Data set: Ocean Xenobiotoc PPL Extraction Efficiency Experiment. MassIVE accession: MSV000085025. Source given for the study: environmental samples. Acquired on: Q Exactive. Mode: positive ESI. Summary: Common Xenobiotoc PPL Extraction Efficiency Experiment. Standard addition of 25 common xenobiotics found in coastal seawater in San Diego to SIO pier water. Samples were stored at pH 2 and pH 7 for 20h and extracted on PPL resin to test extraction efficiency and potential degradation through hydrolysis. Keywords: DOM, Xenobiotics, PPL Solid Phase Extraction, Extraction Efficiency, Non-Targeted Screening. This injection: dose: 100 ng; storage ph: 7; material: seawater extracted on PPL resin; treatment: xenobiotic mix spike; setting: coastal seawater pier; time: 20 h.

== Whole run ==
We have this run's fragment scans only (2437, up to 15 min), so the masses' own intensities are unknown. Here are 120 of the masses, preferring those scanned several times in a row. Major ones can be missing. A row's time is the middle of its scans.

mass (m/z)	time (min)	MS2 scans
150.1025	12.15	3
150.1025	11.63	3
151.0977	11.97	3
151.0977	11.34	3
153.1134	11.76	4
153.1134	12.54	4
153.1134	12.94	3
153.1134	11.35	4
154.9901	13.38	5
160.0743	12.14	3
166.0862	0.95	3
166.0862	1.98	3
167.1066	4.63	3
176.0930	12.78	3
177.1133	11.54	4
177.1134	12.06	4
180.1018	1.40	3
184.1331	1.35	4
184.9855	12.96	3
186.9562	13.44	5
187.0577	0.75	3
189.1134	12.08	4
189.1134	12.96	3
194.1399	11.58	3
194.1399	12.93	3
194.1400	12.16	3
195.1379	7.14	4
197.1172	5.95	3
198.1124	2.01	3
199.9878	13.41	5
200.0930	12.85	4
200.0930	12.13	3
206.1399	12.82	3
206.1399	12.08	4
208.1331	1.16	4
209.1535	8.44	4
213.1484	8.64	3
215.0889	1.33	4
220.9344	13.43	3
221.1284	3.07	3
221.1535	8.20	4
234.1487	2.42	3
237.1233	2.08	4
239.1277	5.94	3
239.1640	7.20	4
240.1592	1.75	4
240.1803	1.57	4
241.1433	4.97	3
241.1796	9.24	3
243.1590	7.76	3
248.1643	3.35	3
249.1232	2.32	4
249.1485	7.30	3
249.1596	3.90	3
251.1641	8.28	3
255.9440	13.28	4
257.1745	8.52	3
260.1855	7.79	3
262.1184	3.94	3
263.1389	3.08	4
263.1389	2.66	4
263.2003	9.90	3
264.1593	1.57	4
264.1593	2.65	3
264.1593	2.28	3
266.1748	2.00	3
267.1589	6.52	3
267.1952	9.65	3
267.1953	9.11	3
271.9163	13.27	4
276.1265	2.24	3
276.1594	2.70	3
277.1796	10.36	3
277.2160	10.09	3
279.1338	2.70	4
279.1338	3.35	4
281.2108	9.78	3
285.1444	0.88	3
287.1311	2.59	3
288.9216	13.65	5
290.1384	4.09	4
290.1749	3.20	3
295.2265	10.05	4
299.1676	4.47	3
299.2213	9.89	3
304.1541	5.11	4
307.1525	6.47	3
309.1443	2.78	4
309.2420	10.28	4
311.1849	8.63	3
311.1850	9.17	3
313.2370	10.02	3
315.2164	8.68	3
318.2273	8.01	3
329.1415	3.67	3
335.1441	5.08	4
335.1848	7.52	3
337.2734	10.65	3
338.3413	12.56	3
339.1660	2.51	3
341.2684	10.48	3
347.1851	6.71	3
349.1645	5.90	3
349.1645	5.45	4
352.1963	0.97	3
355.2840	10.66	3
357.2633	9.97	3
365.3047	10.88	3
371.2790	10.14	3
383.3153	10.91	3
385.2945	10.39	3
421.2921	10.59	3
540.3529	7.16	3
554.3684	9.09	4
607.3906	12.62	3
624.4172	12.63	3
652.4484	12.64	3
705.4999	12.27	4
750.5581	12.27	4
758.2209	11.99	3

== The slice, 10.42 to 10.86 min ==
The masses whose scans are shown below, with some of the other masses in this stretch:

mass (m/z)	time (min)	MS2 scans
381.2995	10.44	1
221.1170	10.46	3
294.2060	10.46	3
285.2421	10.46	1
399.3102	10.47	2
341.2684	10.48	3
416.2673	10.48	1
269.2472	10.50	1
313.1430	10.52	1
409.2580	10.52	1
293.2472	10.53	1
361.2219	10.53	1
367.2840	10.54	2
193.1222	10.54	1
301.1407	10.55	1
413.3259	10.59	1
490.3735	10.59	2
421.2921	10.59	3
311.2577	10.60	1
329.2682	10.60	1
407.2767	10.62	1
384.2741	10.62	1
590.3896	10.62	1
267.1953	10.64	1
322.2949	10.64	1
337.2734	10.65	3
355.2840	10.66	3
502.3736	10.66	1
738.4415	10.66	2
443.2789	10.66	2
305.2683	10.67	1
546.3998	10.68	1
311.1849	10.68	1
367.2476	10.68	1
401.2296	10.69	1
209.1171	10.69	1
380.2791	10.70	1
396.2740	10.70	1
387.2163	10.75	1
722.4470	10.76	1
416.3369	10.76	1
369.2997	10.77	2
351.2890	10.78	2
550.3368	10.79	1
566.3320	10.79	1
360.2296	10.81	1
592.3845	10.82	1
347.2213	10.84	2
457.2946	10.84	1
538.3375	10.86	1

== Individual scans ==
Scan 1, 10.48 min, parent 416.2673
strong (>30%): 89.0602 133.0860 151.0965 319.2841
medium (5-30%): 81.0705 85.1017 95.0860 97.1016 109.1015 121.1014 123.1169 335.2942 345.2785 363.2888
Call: [M+NH4]+ of C18H38O7S; a weak lead is 2-[2-(2-dodecoxyethoxy)ethoxy]ethyl hydrogen sulfate, CCCCCCCCCCCCOCCOCCOCCOS(=O)(=O)O or something close to it. Likely class: Organic sulfuric acids and derivatives.
Peaks:
  m/z 81.0705 C6H9+
  m/z 85.1017 C6H13+
  m/z 89.0602 C4H9O2+
  m/z 95.0860 C7H11+
  m/z 97.1016 C7H13+
  m/z 109.1015 C8H13+
  m/z 123.1169 C9H15+
  m/z 151.0965 C6H15O4+
  m/z 319.2841 C18H39O4+

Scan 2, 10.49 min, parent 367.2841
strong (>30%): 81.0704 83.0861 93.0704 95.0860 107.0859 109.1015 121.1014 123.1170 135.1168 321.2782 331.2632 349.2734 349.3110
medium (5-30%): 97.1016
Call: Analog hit: FA 20:2 | [M+H]+ | delta +58.0055 | +C2H2O2. That gives C22H38O4 ([M+H]+). Treat the relationship as a lead only.
Peaks:
  m/z 81.0704 C6H9+
  m/z 83.0861 C6H11+
  m/z 93.0704 C7H9+
  m/z 95.0860 C7H11+
  m/z 97.1016 C7H13+
  m/z 107.0859 C8H11+
  m/z 109.1015 C8H13+
  m/z 123.1170 C9H15+
  m/z 135.1168 C10H15+
  m/z 331.2632 C22H35O2+
  m/z 349.2734 C22H37O3+

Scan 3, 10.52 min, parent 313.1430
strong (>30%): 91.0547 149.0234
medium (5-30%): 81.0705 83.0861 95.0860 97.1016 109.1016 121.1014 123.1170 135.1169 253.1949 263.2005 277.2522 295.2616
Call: [M+H]+ of C19H20O4; a weak lead is Benzyl butyl phthalate, CCCCOC(=O)c1ccccc1C(=O)OCc1ccccc1 or something close to it.
Peaks:
  m/z 81.0705 C6H9+
  m/z 83.0861 C6H11+
  m/z 91.0547 C7H7+
  m/z 95.0860 C7H11+
  m/z 97.1016 C7H13+
  m/z 109.1016 C8H13+
  m/z 123.1170 C9H15+
  m/z 135.1169 C10H15+
  m/z 149.0234 C8H5O3+

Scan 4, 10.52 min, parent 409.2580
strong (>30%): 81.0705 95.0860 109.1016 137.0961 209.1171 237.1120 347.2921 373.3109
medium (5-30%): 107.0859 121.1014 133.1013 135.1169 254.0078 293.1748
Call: Ion formula probably C23H37O6+.
Peaks:
  m/z 81.0705 C6H9+
  m/z 95.0860 C7H11+
  m/z 107.0859 C8H11+
  m/z 109.1016 C8H13+
  m/z 135.1169 C10H15+
  m/z 137.0961 C9H13O+
  m/z 209.1171 C12H17O3+
  m/z 237.1120 C13H17O4+
  m/z 293.1748 C17H25O4+

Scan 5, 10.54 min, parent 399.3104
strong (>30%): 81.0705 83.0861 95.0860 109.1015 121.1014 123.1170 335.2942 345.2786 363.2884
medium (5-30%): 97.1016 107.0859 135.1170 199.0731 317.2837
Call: C23H43O5+; most likely C23H42O5 as [M+H]+. No structure assigned.
Peaks:
  m/z 81.0705 C6H9+
  m/z 83.0861 C6H11+
  m/z 95.0860 C7H11+
  m/z 97.1016 C7H13+
  m/z 107.0859 C8H11+
  m/z 109.1015 C8H13+
  m/z 123.1170 C9H15+
  m/z 135.1170 C10H15+
  m/z 317.2837 C22H37O+
  m/z 335.2942 C22H39O2+
  m/z 345.2786 C23H37O2+

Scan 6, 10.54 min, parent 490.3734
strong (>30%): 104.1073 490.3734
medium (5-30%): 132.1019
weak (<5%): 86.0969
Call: [M+H]+ of C26H51NO7; probably LDGCC 16:0, CCCCCCCCCCCCCCCC(=O)OCC(O)COC(OCC[N+](C)(C)C)C(=O)[O-] or a near isomer.
Peaks:
  m/z 104.1073 C5H14NO+
  m/z 132.1019 C6H14NO2+
  m/z 490.3734 C26H52NO7+ precursor

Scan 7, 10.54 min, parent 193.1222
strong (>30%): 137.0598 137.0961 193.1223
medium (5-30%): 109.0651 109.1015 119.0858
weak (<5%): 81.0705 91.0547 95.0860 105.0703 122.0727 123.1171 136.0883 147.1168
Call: Composition C12H17O2+; not identified further.
Peaks:
  m/z 81.0705 C6H9+
  m/z 91.0547 C7H7+
  m/z 95.0860 C7H11+
  m/z 105.0703 C8H9+
  m/z 109.0651 C7H9O+
  m/z 109.1015 C8H13+
  m/z 119.0858 C9H11+
  m/z 137.0598 C8H9O2+
  m/z 137.0961 C9H13O+
  m/z 147.1168 C11H15+
  m/z 193.1223 C12H17O2+ precursor

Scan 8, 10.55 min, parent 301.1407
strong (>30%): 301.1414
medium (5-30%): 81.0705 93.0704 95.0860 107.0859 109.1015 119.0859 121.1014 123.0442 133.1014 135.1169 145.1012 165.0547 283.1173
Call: C16H22NaO4+; most likely C16H22O4 as [M+Na]+. No structure assigned.
Peaks:
  m/z 81.0705 C6H9+
  m/z 93.0704 C7H9+
  m/z 95.0860 C7H11+
  m/z 107.0859 C8H11+
  m/z 109.1015 C8H13+
  m/z 119.0859 C9H11+
  m/z 123.0442 C7H7O2+
  m/z 135.1169 C10H15+
  m/z 145.1012 C11H13+
  m/z 165.0547 C9H9O3+
  m/z 301.1414 C16H22NaO4+ precursor

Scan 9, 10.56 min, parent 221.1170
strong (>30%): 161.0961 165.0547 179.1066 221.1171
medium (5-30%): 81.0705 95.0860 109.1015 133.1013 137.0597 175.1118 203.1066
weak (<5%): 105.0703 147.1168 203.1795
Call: Composition C13H17O3+; not identified further. Possibly formed in the source.
Peaks:
  m/z 81.0705 C6H9+
  m/z 95.0860 C7H11+
  m/z 105.0703 C8H9+
  m/z 109.1015 C8H13+
  m/z 137.0597 C8H9O2+
  m/z 161.0961 C11H13O+
  m/z 165.0547 C9H9O3+
  m/z 175.1118 C12H15O+
  m/z 179.1066 C11H15O2+
  m/z 203.1066 C13H15O2+
  m/z 221.1171 C13H17O3+ precursor

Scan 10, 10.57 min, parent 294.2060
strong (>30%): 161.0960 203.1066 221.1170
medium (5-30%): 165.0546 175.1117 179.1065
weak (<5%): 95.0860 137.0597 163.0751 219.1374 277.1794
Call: Composition C17H28NO3+; not identified further. Likely class: Benzene and substituted derivatives.
Peaks:
  m/z 161.0960 C11H13O+
  m/z 165.0546 C9H9O3+
  m/z 175.1117 C12H15O+
  m/z 179.1065 C11H15O2+
  m/z 221.1170 C13H17O3+

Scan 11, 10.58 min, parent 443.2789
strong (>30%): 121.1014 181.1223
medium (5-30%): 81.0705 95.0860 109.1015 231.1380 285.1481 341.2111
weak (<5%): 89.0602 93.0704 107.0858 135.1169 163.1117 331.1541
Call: Composition C27H39O5+; not identified further.
Peaks:
  m/z 81.0705 C6H9+
  m/z 95.0860 C7H11+
  m/z 107.0858 C8H11+
  m/z 109.1015 C8H13+
  m/z 181.1223 C11H17O2+
  m/z 231.1380 C15H19O2+
  m/z 285.1481 C18H21O3+
  m/z 331.1541 C19H23O5+
  m/z 341.2111 C22H29O3+

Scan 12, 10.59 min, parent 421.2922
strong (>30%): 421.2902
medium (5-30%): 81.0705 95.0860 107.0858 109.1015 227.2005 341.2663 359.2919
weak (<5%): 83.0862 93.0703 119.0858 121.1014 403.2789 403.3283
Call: Tentative formulas, best first: C23H42NaO5+ 0.34. By mass alone: 119.0858 C9H11+, 109.1015 C8H13+, 107.0858 C8H11+, 95.0860 C7H11+, 93.0703 C7H9+, 83.0862 C6H11+, 81.0705 C6H9+.

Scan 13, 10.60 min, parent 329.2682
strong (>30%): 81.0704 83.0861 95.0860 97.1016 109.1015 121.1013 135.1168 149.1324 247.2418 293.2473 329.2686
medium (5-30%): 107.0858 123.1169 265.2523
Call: [M+H]+ of C19H36O4; probably Nonadecandioic acid, O=C(O)CCCCCCCCCCCCCCCCCC(=O)O or a near isomer. Likely class: Fatty Acyls.
Peaks:
  m/z 81.0704 C6H9+
  m/z 83.0861 C6H11+
  m/z 95.0860 C7H11+
  m/z 97.1016 C7H13+
  m/z 107.0858 C8H11+
  m/z 109.1015 C8H13+
  m/z 123.1169 C9H15+
  m/z 135.1168 C10H15+
  m/z 149.1324 C11H17+
  m/z 247.2418 C18H31+
  m/z 265.2523 C18H33O+
  m/z 293.2473 C19H33O2+
  m/z 329.2686 C19H37O4+ precursor

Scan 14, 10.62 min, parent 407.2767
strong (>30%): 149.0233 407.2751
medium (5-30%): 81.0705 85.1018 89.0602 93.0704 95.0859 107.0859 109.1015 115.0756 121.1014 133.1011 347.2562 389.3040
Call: C22H40NaO5+; most likely C22H40O5 as [M+Na]+. No structure assigned. This ion alone may not settle the call.
Peaks:
  m/z 81.0705 C6H9+
  m/z 85.1018 C6H13+
  m/z 93.0704 C7H9+
  m/z 95.0859 C7H11+
  m/z 107.0859 C8H11+
  m/z 109.1015 C8H13+
  m/z 115.0756 C6H11O2+
  m/z 347.2562 C20H36NaO3+
  m/z 407.2751 C22H40NaO5+ precursor

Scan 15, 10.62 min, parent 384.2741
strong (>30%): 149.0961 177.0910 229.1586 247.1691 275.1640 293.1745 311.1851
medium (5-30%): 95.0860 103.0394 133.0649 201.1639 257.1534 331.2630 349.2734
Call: C21H38NO5+; most likely C21H34O5 as [M+NH4]+. No structure assigned. Some main peaks are unassigned, so the spectrum may be mixed.

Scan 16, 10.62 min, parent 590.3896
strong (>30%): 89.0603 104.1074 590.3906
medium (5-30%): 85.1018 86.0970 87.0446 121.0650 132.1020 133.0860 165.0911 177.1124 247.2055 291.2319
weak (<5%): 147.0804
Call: Tentative formulas, best first: C30H56NO10+ 0.74. If C30H56NO10+: assigned product ions: 291.2319 C19H31O2+, 247.2055 C17H27O+, 177.1124 C8H17O4+, 165.0911 C10H13O2+, 147.0804 C10H11O+, 121.0650 C8H9O+, 89.0603 C4H9O2+, 87.0446 C4H7O2+, 85.1018 C6H13+.

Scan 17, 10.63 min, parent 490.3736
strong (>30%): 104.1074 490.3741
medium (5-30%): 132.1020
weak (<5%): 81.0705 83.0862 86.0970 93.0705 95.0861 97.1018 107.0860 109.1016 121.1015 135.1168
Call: Composition C26H52NO7+; not identified further.
Peaks:
  m/z 104.1074 C5H14NO+
  m/z 132.1020 C6H14NO2+
  m/z 490.3741 C26H52NO7+ precursor

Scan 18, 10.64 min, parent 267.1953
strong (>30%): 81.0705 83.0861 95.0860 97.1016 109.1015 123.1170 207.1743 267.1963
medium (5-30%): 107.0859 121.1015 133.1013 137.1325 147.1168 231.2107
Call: Composition C16H27O3+; not identified further.
Peaks:
  m/z 81.0705 C6H9+
  m/z 83.0861 C6H11+
  m/z 95.0860 C7H11+
  m/z 97.1016 C7H13+
  m/z 107.0859 C8H11+
  m/z 109.1015 C8H13+
  m/z 123.1170 C9H15+
  m/z 137.1325 C10H17+
  m/z 147.1168 C11H15+
  m/z 207.1743 C14H23O+
  m/z 267.1963 C16H27O3+ precursor

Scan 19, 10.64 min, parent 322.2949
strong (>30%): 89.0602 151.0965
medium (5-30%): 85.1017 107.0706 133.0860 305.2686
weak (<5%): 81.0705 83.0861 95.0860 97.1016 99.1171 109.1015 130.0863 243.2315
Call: [M+NH4]+ of C17H36O4; a weak lead is 2-[2-(2-undecoxyethoxy)ethoxy]ethanol, CCCCCCCCCCCOCCOCCOCCO or something close to it. Likely class: Organooxygen compounds.
Peaks:
  m/z 85.1017 C6H13+
  m/z 107.0706 C4H11O3+
  m/z 151.0965 C6H15O4+
  m/z 305.2686 C17H37O4+

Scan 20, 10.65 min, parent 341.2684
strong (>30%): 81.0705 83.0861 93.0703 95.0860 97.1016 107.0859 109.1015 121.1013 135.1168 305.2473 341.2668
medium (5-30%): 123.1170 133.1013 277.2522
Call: Formula C20H36O4, ion [M+H]+. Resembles PGE1 alcohol (CCCCCC(O)C=CC1C(O)CC(=O)C1CCCCCCCO) but not peak for peak; possibly an isomer. The spectrum does not separate it from 11-deoxy Prostaglandin F1-beta (CCCCCC(O)C=CC1CCC(O)C1CCCCCCC(=O)O). Belongs to Lipids and lipid-like molecules / Fatty Acyls.
Peaks:
  m/z 81.0705 C6H9+
  m/z 83.0861 C6H11+
  m/z 93.0703 C7H9+
  m/z 95.0860 C7H11+
  m/z 107.0859 C8H11+
  m/z 109.1015 C8H13+
  m/z 135.1168 C10H15+
  m/z 305.2473 C20H33O2+
  m/z 341.2668 C20H37O4+ precursor

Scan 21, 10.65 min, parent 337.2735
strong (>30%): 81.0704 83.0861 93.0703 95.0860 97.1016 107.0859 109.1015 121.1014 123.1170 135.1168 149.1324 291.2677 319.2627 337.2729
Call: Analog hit: FA 20:2 | [M+H]+ | delta +27.9949 | +CO. That gives C21H36O3 ([M+H]+). The scaffold is a hypothesis.
Peaks:
  m/z 81.0704 C6H9+
  m/z 83.0861 C6H11+
  m/z 93.0703 C7H9+
  m/z 95.0860 C7H11+
  m/z 97.1016 C7H13+
  m/z 107.0859 C8H11+
  m/z 109.1015 C8H13+
  m/z 123.1170 C9H15+
  m/z 135.1168 C10H15+
  m/z 149.1324 C11H17+
  m/z 319.2627 C21H35O2+
  m/z 337.2729 C21H37O3+ precursor

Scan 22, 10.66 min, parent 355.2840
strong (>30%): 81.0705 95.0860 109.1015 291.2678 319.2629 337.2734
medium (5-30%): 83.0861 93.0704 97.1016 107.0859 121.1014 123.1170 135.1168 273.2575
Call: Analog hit: FA 20:2 | [M+H]+ | delta +46.0055 | +CH2O2. Formula C21H38O4, [M+H]+. The link is tentative.
Peaks:
  m/z 81.0705 C6H9+
  m/z 83.0861 C6H11+
  m/z 93.0704 C7H9+
  m/z 95.0860 C7H11+
  m/z 97.1016 C7H13+
  m/z 107.0859 C8H11+
  m/z 109.1015 C8H13+
  m/z 123.1170 C9H15+
  m/z 135.1168 C10H15+
  m/z 273.2575 C20H33+
  m/z 291.2678 C20H35O+
  m/z 319.2629 C21H35O2+
  m/z 337.2734 C21H37O3+

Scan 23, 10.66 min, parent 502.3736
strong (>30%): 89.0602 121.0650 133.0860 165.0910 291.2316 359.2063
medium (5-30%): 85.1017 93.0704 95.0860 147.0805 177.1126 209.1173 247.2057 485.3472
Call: C27H52NO7+; most likely C27H48O7 as [M+NH4]+. No structure assigned. Likely class: Benzene and substituted derivatives.
Ranked candidates for C27H48O7 [M+NH4]+:
  CCCCCCC(C)(C)c1ccc(OCCOCCOCCOCCOCCOCCO)cc1 (0.21)
  CCCCCCCCCc1ccc(OCCOCCOCCOCCOCCOCCO)cc1 (0.14)
  other (0.65)
Peaks:
  m/z 85.1017 C6H13+
  m/z 93.0704 C7H9+
  m/z 95.0860 C7H11+
  m/z 121.0650 C8H9O+
  m/z 147.0805 C10H11O+
  m/z 165.0910 C10H13O2+
  m/z 209.1173 C12H17O3+
  m/z 247.2057 C17H27O+
  m/z 359.2063 C18H31O7+
  m/z 485.3472 C27H49O7+

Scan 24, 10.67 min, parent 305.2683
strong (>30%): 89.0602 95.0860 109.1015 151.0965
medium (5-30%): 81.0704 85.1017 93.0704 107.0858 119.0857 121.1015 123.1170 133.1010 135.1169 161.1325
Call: Comes out with scan 19, and together they fit one molecule, C17H36O4, as [M+NH4]+ there and [M+H]+ here. That would make the ion C17H37O4+.
Peaks:
  m/z 81.0704 C6H9+
  m/z 85.1017 C6H13+
  m/z 93.0704 C7H9+
  m/z 95.0860 C7H11+
  m/z 107.0858 C8H11+
  m/z 109.1015 C8H13+
  m/z 119.0857 C9H11+
  m/z 123.1170 C9H15+
  m/z 135.1169 C10H15+
  m/z 151.0965 C6H15O4+
  m/z 161.1325 C12H17+

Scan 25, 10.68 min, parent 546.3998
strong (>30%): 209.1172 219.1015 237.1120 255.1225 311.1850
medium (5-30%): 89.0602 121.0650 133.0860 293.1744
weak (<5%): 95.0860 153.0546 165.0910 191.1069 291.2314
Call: [M+NH4]+ of C29H52O8; a weak lead is CCCCCCCCCc1ccc(OCCOCCOCCOCCOCCOCCOCCO)cc1 or something close to it.
Ranked candidates for C29H52O8 [M+NH4]+:
  CCCCCCCCCc1ccc(OCCOCCOCCOCCOCCOCCOCCO)cc1 (0.10)
  CCCCCCC(C)(C)c1ccc(OCCOCCOCCOCCOCCOCCOCCO)cc1 (0.06)
  other (0.84)
Peaks:
  m/z 121.0650 C8H9O+
  m/z 209.1172 C12H17O3+
  m/z 219.1015 C13H15O3+
  m/z 237.1120 C13H17O4+
  m/z 255.1225 C13H19O5+
  m/z 293.1744 C17H25O4+

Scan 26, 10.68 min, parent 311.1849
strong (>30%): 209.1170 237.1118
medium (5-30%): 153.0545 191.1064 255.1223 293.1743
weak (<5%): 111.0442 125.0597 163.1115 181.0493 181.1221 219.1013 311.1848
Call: Ion formula probably C17H27O5+.
Peaks:
  m/z 111.0442 C6H7O2+
  m/z 153.0545 C8H9O3+
  m/z 181.0493 C9H9O4+
  m/z 191.1064 C12H15O2+
  m/z 209.1170 C12H17O3+
  m/z 237.1118 C13H17O4+
  m/z 255.1223 C13H19O5+
  m/z 293.1743 C17H25O4+
  m/z 311.1848 C17H27O5+ precursor

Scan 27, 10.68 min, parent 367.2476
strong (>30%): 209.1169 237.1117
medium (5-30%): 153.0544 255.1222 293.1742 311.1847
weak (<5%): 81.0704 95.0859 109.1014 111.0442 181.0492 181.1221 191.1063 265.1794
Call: C21H35O5+; most likely C21H34O5 as [M+H]+. No structure assigned.
Peaks:
  m/z 153.0544 C8H9O3+
  m/z 181.0492 C9H9O4+
  m/z 209.1169 C12H17O3+
  m/z 237.1117 C13H17O4+
  m/z 255.1222 C13H19O5+

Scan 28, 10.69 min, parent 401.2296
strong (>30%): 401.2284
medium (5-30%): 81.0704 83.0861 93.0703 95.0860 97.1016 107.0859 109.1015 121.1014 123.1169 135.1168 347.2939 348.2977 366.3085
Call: Ion formula probably C22H34NaO5+.
Peaks:
  m/z 81.0704 C6H9+
  m/z 83.0861 C6H11+
  m/z 93.0703 C7H9+
  m/z 95.0860 C7H11+
  m/z 97.1016 C7H13+
  m/z 107.0859 C8H11+
  m/z 109.1015 C8H13+
  m/z 123.1169 C9H15+
  m/z 135.1168 C10H15+
  m/z 401.2284 C22H34NaO5+ precursor

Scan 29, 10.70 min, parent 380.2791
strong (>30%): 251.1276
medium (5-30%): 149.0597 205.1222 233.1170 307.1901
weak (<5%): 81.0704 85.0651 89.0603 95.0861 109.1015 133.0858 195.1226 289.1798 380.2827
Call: C22H38NO4+; most likely C22H34O4 as [M+NH4]+. No structure assigned.
Peaks:
  m/z 149.0597 C9H9O2+
  m/z 205.1222 C13H17O2+
  m/z 251.1276 C14H19O4+
  m/z 307.1901 C18H27O4+
  m/z 380.2827 C22H38NO4+ precursor

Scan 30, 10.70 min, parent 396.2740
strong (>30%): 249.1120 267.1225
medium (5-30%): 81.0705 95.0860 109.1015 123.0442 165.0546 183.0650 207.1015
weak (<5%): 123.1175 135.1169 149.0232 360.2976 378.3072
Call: Ion formula probably C22H38NO5+. Some main peaks are unassigned, so the spectrum may be mixed.

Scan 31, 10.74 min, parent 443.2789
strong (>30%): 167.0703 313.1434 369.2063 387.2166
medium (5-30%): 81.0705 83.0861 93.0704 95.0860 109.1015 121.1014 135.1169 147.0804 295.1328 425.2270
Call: Ion formula probably C27H39O5+.
Peaks:
  m/z 81.0705 C6H9+
  m/z 83.0861 C6H11+
  m/z 93.0704 C7H9+
  m/z 95.0860 C7H11+
  m/z 109.1015 C8H13+
  m/z 135.1169 C10H15+
  m/z 147.0804 C10H11O+
  m/z 167.0703 C9H11O3+
  m/z 313.1434 C19H21O4+
  m/z 369.2063 C23H29O4+
  m/z 387.2166 C23H31O5+

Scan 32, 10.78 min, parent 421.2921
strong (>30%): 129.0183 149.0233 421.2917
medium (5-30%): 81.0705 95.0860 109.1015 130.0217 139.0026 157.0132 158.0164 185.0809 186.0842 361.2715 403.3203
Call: C23H42NaO5+; most likely C23H42O5 as [M+Na]+. No structure assigned. This ion alone may not settle the call.
Peaks:
  m/z 81.0705 C6H9+
  m/z 95.0860 C7H11+
  m/z 109.1015 C8H13+
  m/z 129.0183 C5H5O4+
  m/z 185.0809 C9H13O4+
  m/z 361.2715 C21H38NaO3+
  m/z 421.2917 C23H42NaO5+ precursor

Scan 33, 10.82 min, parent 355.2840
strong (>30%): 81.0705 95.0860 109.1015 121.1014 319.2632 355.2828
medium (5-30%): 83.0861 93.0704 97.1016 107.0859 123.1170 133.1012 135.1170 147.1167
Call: Composition C21H39O4+; not identified further.
Peaks:
  m/z 81.0705 C6H9+
  m/z 83.0861 C6H11+
  m/z 93.0704 C7H9+
  m/z 95.0860 C7H11+
  m/z 97.1016 C7H13+
  m/z 107.0859 C8H11+
  m/z 109.1015 C8H13+
  m/z 123.1170 C9H15+
  m/z 135.1170 C10H15+
  m/z 147.1167 C11H15+
  m/z 319.2632 C21H35O2+
  m/z 355.2828 C21H39O4+ precursor

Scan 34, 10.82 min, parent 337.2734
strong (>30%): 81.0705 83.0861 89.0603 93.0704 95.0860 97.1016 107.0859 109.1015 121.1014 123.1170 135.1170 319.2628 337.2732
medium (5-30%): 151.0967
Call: Elutes with scan 22, and together they fit one molecule, C21H38O4, as [M+H]+ there and [M+H-H2O]+ here. The ion is then C21H37O3+.
Peaks:
  m/z 81.0705 C6H9+
  m/z 83.0861 C6H11+
  m/z 93.0704 C7H9+
  m/z 95.0860 C7H11+
  m/z 97.1016 C7H13+
  m/z 107.0859 C8H11+
  m/z 109.1015 C8H13+
  m/z 123.1170 C9H15+
  m/z 135.1170 C10H15+
  m/z 319.2628 C21H35O2+
  m/z 337.2732 C21H37O3+ precursor

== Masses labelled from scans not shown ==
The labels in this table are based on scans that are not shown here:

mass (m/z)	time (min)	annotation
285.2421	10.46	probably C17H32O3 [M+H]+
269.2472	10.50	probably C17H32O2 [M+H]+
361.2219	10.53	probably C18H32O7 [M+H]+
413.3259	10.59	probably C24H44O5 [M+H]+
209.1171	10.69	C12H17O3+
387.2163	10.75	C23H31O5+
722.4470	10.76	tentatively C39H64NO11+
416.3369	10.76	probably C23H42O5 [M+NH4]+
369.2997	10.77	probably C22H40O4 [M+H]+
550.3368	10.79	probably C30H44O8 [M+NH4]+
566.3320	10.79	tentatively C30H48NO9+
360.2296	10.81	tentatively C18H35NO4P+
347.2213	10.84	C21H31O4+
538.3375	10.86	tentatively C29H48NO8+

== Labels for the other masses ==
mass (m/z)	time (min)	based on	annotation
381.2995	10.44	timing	probably [M+H-H2O]+ of the molecule that gives 399.3102 (C23H42O5)
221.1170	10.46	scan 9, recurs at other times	C13H17O3+ (perhaps background, or a peak's tail)
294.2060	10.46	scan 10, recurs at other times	C17H28NO3+ (perhaps background, or a peak's tail)
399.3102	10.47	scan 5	probably C23H42O5 [M+H]+
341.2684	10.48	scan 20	tentatively PGE1 alcohol or an isomer, C20H36O4 [M+H]+
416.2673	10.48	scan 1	tentatively 2-[2-(2-dodecoxyethoxy)ethoxy]ethyl hydrogen sulfate or an isomer, C18H38O7S [M+NH4]+, usually a lab contaminant
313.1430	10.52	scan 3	tentatively Benzyl butyl phthalate or an isomer, C19H20O4 [M+H]+, usually a lab contaminant
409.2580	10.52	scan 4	tentatively C23H37O6+
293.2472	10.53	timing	probably [M+H-2H2O]+ of the molecule that gives 329.2682 (likely Nonadecandioic acid or an isomer)
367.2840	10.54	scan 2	probably C22H38O4 [M+H]+
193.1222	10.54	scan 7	C12H17O2+
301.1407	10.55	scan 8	probably C16H22O4 [M+Na]+
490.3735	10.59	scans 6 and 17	likely LDGCC 16:0 or an isomer, C26H51NO7 [M+H]+
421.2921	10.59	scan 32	probably C23H42O5 [M+Na]+
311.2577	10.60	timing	probably [M+H-H2O]+ of the molecule that gives 329.2682 (likely Nonadecandioic acid or an isomer)
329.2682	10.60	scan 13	likely Nonadecandioic acid or an isomer, C19H36O4 [M+H]+
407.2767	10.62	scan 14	probably C22H40O5 [M+Na]+
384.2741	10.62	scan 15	probably C21H34O5 [M+NH4]+ (the spectrum may be mixed)
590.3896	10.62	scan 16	unknown
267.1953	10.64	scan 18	C16H27O3+
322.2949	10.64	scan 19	tentatively 2-[2-(2-undecoxyethoxy)ethoxy]ethanol or an isomer, C17H36O4 [M+NH4]+, usually a lab contaminant
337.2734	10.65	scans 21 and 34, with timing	probably [M+H-H2O]+ of the molecule that gives 355.2840 (C21H38O4)
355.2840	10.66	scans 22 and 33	probably C21H38O4 [M+H]+
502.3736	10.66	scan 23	probably C27H48O7 [M+NH4]+
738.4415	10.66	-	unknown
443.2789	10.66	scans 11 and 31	C27H39O5+
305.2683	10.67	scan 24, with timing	probably [M+H]+ of the molecule that gives 322.2949 (tentatively 2-[2-(2-undecoxyethoxy)ethoxy]ethanol or an isomer), usually a lab contaminant
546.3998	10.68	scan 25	tentatively CCCCCCCCCc1ccc(OCCOCCOCCOCCOCCOCCOCCO)cc1 or an isomer, C29H52O8 [M+NH4]+, usually a lab contaminant
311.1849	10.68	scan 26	tentatively C17H27O5+
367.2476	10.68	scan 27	probably C21H34O5 [M+H]+
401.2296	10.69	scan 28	tentatively C22H34NaO5+
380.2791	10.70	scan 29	probably C22H34O4 [M+NH4]+
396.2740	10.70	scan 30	tentatively C22H38NO5+ (the spectrum may be mixed)
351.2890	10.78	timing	probably [M+H-H2O]+ of the molecule that gives 369.2997 (C22H40O4)
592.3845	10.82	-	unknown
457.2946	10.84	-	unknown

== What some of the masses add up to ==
- At 10.47 min, 2 masses probably come from one molecule, C23H42O5: 399.3102 [M+H]+ and 381.2995 [M+H-H2O]+.
- At 10.60 min, 3 masses probably come from one molecule, likely Nonadecandioic acid or an isomer (C19H36O4): 329.2682 [M+H]+, 311.2577 [M+H-H2O]+ and 293.2472 [M+H-2H2O]+.
- At 10.64 min, 2 masses probably come from one molecule, tentatively 2-[2-(2-undecoxyethoxy)ethoxy]ethanol or an isomer (C17H36O4), usually a lab contaminant: 322.2949 [M+NH4]+ and 305.2683 [M+H]+.
- At 10.66 min, 2 masses probably come from one molecule, C21H38O4: 355.2840 [M+H]+ and 337.2734 [M+H-H2O]+.
- At 10.77 min, 2 masses probably come from one molecule, C22H40O4: 369.2997 [M+H]+ and 351.2890 [M+H-H2O]+.